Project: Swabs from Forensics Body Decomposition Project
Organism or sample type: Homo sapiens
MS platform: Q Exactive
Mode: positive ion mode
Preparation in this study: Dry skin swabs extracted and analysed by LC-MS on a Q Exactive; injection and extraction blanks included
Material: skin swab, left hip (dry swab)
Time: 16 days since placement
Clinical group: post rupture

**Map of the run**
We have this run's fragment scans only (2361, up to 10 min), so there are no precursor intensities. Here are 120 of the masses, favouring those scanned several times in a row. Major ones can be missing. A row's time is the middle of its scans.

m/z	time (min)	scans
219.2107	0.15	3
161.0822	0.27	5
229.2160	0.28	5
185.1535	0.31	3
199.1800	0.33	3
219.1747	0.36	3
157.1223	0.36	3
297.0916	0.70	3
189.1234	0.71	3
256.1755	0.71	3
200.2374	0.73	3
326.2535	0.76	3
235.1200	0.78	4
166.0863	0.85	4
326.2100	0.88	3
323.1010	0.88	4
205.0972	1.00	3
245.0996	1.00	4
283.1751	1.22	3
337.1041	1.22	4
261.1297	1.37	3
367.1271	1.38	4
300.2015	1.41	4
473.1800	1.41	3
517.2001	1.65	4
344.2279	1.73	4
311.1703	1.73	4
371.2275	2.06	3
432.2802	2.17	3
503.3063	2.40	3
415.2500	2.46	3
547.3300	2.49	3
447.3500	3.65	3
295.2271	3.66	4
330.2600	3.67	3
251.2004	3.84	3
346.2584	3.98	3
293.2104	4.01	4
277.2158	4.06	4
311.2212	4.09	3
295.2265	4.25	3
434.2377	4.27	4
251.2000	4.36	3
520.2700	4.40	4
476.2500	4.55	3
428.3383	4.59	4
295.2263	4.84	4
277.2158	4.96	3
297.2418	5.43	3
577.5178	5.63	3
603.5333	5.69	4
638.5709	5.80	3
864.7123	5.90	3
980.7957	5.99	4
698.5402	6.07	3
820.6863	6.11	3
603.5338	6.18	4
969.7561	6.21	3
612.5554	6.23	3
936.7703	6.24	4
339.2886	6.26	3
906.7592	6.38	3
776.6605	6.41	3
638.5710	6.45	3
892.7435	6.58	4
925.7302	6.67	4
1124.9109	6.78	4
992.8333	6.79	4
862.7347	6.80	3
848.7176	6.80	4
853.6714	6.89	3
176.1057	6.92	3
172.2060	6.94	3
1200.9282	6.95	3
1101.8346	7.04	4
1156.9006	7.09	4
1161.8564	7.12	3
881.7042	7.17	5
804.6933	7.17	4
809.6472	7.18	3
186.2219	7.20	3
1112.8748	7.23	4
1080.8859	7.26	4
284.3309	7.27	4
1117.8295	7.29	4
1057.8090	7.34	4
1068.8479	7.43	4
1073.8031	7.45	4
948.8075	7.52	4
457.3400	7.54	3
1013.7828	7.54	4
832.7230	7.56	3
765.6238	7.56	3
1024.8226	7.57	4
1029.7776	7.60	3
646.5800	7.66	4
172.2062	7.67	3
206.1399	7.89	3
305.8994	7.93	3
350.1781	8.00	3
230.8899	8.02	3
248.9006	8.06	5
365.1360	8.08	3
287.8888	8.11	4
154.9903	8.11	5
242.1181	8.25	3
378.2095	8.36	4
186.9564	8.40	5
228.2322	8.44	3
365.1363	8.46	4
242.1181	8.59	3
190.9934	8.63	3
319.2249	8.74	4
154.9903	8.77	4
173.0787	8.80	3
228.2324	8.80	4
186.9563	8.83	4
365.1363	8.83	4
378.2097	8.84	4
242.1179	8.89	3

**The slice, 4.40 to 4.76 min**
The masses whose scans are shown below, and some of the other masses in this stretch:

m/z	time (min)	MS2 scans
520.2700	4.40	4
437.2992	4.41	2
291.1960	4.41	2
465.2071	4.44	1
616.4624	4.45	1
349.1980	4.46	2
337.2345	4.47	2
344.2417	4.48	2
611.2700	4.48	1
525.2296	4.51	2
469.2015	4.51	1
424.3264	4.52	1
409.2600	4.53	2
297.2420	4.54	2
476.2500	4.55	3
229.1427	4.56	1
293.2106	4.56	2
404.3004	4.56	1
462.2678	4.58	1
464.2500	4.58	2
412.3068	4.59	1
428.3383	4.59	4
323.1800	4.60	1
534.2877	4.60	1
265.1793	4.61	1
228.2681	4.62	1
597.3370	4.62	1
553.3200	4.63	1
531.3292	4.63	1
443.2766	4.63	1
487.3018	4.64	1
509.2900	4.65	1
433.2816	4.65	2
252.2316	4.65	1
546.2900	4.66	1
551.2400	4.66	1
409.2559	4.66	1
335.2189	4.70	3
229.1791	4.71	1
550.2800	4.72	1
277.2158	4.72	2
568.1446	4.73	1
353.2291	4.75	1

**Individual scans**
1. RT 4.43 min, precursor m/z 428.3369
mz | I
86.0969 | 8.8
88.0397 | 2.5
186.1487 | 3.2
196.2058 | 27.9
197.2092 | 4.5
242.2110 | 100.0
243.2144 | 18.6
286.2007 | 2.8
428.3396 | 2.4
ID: Tentative composition C24H46NO5+. A better scan would help confirm this. (p = 0.80)

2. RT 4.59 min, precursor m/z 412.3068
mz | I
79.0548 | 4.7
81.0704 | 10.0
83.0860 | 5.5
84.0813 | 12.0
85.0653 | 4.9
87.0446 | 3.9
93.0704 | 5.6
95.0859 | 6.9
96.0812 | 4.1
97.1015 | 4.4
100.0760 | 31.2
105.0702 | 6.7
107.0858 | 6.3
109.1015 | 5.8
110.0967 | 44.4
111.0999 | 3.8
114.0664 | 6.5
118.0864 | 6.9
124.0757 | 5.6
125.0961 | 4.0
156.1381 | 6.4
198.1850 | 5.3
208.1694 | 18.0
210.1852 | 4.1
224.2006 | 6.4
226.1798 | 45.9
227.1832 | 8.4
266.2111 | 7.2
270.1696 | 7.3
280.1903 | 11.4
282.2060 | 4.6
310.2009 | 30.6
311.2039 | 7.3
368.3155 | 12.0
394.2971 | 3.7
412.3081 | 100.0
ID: Tentative formulas, best first: C23H42NO5+, score 0.84. If right, neutral C23H41NO5, [M+H]+. If C23H42NO5+: peaks explained: 310.2009 C17H28NO4+, 226.1798 C13H24NO2+, 110.0967 C7H12N+, 100.0760 C5H10NO+.

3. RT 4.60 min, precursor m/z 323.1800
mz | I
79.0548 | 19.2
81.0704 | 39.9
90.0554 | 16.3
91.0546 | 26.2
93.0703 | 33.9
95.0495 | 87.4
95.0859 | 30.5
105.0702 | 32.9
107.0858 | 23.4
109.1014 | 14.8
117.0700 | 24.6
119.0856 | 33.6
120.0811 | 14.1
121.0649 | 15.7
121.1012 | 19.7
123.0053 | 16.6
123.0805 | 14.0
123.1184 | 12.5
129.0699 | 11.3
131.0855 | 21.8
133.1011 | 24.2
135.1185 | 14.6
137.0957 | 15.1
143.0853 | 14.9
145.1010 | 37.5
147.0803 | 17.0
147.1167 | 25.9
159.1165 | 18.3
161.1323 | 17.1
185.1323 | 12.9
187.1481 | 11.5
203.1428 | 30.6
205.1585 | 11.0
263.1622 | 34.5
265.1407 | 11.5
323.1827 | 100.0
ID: Tentative formulas, best first: C13H27N2O7+, score 0.14. Low-mass fragments fit 145.1010 C11H13+, 119.0856 C9H11+, 95.0495 C6H7O+, 93.0703 C7H9+, 81.0704 C6H9+.

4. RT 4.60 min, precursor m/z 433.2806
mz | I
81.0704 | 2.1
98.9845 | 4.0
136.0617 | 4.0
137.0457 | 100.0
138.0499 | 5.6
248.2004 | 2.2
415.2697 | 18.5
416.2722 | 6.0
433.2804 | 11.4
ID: Assigned product ions: 415.2697 C23H35N4O3+, 137.0457 C5H5N4O+. Tentative composition C23H37N4O4+. (p = 0.61)

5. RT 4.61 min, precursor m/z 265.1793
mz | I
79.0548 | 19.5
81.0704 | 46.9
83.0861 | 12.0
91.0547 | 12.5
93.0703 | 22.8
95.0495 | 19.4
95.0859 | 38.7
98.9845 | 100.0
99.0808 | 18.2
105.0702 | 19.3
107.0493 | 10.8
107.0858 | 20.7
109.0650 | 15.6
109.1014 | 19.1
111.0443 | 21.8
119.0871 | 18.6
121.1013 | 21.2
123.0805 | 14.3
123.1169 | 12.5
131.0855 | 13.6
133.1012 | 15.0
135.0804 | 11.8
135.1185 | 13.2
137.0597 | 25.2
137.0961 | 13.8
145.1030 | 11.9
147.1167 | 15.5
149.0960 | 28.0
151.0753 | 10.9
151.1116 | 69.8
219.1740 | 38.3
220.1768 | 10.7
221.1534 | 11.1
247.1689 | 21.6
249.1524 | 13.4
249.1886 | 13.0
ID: Losses from the precursor: H2O to 247.1689, CH2O2 to 219.1740. Low-mass fragments fit 121.1013 C9H13+, 107.0858 C8H11+, 95.0859 C7H11+, 93.0703 C7H9+, 81.0704 C6H9+.

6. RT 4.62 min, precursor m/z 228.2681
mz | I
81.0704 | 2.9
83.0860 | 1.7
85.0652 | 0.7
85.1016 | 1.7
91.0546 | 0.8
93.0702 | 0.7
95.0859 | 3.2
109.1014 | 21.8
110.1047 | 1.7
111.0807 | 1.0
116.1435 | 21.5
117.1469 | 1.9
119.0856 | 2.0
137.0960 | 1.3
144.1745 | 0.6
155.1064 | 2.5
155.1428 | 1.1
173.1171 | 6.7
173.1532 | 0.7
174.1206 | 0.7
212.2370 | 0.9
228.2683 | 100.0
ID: Peaks explained: 212.2370 C14H30N+, 116.1435 C7H18N+, 85.1016 C6H13+, 83.0860 C6H11+. The ion is C15H34N+.

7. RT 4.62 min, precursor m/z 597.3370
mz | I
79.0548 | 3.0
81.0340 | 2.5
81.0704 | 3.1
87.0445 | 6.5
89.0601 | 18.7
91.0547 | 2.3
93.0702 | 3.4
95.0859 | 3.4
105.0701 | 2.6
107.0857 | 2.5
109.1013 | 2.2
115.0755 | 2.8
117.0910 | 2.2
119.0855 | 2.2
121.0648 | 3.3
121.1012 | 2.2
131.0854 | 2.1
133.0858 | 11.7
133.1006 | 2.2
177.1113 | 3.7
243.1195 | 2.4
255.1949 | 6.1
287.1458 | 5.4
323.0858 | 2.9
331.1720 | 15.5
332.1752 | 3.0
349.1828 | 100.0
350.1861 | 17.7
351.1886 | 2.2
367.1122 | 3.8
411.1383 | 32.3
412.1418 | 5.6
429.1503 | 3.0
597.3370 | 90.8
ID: Low-mass fragments fit 89.0601 C4H9O2+, 87.0445 C4H7O2+. Commonly read as 89.0601 (polyethylene glycol unit), though other structures fit.

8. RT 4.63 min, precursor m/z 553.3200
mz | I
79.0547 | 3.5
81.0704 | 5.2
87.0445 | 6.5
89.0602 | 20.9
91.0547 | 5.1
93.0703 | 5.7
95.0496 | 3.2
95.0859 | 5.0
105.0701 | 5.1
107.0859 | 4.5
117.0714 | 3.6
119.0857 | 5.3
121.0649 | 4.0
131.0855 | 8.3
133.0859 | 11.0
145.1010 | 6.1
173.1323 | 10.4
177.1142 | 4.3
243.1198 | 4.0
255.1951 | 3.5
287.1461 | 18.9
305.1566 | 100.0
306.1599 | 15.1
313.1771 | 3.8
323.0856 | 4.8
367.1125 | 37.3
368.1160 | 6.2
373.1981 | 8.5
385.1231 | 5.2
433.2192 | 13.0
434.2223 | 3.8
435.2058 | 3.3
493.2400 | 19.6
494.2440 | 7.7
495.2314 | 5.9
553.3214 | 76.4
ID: Low-mass fragments fit 173.1323 C13H17+, 145.1010 C11H13+, 131.0855 C10H11+, 89.0602 C4H9O2+, 87.0445 C4H7O2+. Commonly read as 89.0602 (polyethylene glycol unit), though other structures fit.

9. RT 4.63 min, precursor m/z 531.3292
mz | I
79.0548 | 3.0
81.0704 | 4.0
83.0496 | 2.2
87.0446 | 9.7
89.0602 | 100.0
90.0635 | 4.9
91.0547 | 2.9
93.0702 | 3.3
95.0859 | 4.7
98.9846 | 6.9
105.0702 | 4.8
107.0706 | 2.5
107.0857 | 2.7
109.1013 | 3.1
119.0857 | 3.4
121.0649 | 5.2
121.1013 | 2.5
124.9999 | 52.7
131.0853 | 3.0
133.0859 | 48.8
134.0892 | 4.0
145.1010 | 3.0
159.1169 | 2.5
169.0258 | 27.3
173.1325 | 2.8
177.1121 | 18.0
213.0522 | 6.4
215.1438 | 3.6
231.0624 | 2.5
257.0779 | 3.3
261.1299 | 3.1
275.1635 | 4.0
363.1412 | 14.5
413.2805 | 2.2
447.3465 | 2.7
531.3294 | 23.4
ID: Tentative formulas, best first: C29H48NaO7+, score 0.19. Low-mass fragments fit 89.0602 C4H9O2+, 87.0446 C4H7O2+. Commonly read as 89.0602 (polyethylene glycol unit), though other structures fit.

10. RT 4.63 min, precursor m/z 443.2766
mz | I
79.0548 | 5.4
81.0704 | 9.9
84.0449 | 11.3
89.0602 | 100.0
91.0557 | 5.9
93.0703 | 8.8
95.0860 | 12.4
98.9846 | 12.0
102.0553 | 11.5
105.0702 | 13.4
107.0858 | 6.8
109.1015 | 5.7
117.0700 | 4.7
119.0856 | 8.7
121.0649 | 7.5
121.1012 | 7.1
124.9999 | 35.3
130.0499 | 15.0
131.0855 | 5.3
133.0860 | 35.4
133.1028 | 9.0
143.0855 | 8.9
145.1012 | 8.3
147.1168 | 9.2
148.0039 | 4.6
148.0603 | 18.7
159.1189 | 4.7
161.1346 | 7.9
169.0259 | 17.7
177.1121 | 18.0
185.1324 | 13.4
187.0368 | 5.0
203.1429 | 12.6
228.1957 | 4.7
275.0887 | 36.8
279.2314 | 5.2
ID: Tentative composition C25H40NaO5+. The call may need more than this one scan. (p = 0.57)

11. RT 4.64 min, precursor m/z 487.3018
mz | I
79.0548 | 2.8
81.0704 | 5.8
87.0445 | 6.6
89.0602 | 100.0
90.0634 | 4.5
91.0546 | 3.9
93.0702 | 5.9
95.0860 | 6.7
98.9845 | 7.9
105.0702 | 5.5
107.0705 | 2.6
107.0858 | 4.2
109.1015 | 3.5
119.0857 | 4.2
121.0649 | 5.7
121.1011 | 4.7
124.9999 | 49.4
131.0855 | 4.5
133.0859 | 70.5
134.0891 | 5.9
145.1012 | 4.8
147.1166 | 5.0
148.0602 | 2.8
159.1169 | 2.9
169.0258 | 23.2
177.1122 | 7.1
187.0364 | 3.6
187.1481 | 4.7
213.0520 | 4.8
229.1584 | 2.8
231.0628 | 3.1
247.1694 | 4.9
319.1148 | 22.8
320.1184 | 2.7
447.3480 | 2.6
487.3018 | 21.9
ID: Tentatively CCCCCCCCCCCCOCCOCCOCCOCCOCCOP(=O)(O)O or a related isomer (C22H47O9P, [M+H]+). (p = 0.60) Likely class: Organic phosphoric acids and derivatives. A better scan would help confirm this.

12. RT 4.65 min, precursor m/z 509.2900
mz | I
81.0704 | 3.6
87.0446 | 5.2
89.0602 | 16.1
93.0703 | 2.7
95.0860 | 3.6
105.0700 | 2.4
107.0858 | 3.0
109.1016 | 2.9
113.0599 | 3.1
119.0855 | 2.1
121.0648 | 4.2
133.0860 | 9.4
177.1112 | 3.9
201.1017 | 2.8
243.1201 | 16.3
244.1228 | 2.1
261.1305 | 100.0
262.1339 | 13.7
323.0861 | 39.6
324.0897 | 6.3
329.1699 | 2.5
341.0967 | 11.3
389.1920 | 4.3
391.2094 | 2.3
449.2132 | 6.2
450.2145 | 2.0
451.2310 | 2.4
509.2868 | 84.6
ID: Low-mass fragments fit 89.0602 C4H9O2+, 87.0446 C4H7O2+. Commonly read as 89.0602 (polyethylene glycol unit), though other structures fit.

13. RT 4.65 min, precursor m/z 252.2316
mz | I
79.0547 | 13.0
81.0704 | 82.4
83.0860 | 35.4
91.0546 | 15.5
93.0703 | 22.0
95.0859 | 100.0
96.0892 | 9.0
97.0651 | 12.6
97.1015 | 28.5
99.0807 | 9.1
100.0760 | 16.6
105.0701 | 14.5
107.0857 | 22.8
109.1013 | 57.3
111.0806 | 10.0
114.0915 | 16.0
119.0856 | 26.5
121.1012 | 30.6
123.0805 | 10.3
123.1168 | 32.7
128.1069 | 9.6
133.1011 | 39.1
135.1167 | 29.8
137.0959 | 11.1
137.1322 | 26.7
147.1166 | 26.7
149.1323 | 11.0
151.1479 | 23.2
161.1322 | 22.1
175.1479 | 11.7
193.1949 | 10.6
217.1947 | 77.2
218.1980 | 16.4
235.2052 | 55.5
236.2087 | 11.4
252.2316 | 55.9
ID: Fragments: 217.1947 C16H25+, 109.1013 C8H13+, 95.0859 C7H11+, 81.0704 C6H9+. A weak lead: FA 16:2 amide, C16H29NO, [M+H]+. (p = 0.53)

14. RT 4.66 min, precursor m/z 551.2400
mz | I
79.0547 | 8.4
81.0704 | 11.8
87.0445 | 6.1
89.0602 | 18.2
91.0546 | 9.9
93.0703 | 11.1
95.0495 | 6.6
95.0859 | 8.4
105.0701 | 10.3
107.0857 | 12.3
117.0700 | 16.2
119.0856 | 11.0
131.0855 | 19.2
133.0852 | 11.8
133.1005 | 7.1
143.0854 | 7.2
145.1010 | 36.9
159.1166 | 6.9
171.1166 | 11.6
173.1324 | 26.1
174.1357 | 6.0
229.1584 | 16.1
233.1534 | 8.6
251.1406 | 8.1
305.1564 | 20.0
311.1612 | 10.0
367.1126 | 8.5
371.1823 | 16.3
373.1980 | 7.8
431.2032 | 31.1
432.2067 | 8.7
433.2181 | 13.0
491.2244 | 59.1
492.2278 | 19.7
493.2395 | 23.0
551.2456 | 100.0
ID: Low-mass fragments fit 173.1324 C13H17+, 145.1010 C11H13+, 131.0855 C10H11+, 117.0700 C9H9+, 89.0602 C4H9O2+. Commonly read as 89.0602 (polyethylene glycol unit), though other structures fit.

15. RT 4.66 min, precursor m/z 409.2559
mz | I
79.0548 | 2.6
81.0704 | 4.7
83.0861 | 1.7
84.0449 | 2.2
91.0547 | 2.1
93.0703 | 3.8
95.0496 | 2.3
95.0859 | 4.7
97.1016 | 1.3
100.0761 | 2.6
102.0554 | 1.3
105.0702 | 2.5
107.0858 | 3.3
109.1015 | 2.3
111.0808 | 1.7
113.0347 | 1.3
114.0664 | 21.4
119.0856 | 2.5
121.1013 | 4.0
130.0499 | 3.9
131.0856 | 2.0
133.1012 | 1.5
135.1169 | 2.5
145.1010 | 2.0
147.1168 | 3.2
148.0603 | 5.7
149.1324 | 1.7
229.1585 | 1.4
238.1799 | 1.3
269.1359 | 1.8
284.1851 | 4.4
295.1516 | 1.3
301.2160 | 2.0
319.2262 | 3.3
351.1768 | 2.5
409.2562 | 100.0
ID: Low-mass fragments fit 130.0499 C5H8NO3+, 121.1013 C9H13+, 95.0859 C7H11+, 93.0703 C7H9+, 81.0704 C6H9+.

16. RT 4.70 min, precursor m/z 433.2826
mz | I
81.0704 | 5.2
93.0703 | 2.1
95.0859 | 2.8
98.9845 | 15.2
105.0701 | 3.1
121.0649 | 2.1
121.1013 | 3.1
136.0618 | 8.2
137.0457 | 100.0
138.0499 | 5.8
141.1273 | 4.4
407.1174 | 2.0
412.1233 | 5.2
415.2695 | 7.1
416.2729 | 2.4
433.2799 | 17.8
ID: Assigned ions: 415.2695 C23H35N4O3+, 137.0457 C5H5N4O+. Tentative composition C23H37N4O4+. (p = 0.61)

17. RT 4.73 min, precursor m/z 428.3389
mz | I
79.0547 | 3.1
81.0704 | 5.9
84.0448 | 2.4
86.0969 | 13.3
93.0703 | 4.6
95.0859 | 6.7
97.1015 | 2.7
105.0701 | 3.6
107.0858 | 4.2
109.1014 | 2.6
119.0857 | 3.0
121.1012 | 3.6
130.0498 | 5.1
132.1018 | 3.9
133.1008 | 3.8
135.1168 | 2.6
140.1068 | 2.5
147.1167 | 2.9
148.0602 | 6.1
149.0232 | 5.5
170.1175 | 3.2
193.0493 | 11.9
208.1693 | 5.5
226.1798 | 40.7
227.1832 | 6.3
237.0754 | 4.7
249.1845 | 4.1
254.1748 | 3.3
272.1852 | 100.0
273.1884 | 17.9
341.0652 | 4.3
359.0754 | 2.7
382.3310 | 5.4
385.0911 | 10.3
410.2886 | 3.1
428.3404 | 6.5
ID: Assigned product ions: 272.1852 C14H26NO4+, 226.1798 C13H24NO2+, 86.0969 C5H12N+. Likely formula C24H45NO5 ([M+H]+, ion C24H46NO5+). (p = 0.70)

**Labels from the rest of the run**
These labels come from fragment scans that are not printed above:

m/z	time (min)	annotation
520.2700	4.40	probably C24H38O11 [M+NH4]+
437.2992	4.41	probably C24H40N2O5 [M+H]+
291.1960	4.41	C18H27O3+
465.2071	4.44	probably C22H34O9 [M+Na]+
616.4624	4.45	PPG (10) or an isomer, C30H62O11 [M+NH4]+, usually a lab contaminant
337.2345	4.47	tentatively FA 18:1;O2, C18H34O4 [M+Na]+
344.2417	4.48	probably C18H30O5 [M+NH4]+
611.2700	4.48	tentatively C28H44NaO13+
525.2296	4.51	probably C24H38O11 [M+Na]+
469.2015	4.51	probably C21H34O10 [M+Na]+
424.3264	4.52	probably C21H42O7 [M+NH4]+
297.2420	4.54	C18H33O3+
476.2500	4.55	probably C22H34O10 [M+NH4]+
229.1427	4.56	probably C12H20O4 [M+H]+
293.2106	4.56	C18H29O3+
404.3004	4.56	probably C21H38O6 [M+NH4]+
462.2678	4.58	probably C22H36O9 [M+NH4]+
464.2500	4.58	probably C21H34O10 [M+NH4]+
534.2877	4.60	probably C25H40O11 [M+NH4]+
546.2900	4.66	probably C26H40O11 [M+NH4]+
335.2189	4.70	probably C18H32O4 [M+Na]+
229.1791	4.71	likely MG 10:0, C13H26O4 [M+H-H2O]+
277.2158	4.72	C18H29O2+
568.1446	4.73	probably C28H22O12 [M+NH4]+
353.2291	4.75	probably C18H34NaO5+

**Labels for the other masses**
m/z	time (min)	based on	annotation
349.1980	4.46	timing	probably [M+Na]+ of the molecule that gives 344.2417 (C18H30O5)
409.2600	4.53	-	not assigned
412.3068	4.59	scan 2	not assigned
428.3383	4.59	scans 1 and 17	probably C24H45NO5 [M+H]+
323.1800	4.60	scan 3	not assigned
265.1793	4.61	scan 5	not assigned
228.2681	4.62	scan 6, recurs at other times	probably C15H34N+ (perhaps background, or a peak's tail)
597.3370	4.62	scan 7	not assigned
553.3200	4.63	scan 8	not assigned
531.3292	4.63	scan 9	not assigned
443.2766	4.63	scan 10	tentatively C25H40NaO5+
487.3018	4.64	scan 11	tentatively CCCCCCCCCCCCOCCOCCOCCOCCOCCOP(=O)(O)O or an isomer, C22H47O9P [M+H]+, usually a lab contaminant
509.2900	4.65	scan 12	not assigned
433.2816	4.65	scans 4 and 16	tentatively C23H37N4O4+
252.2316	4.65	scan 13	tentatively FA 16:2 amide, C16H29NO [M+H]+
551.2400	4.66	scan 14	not assigned
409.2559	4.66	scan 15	not assigned
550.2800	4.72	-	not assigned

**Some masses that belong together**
- At 4.48 min, 2 masses probably come from one molecule, C18H30O5: 344.2417 [M+NH4]+ and 349.1980 [M+Na]+.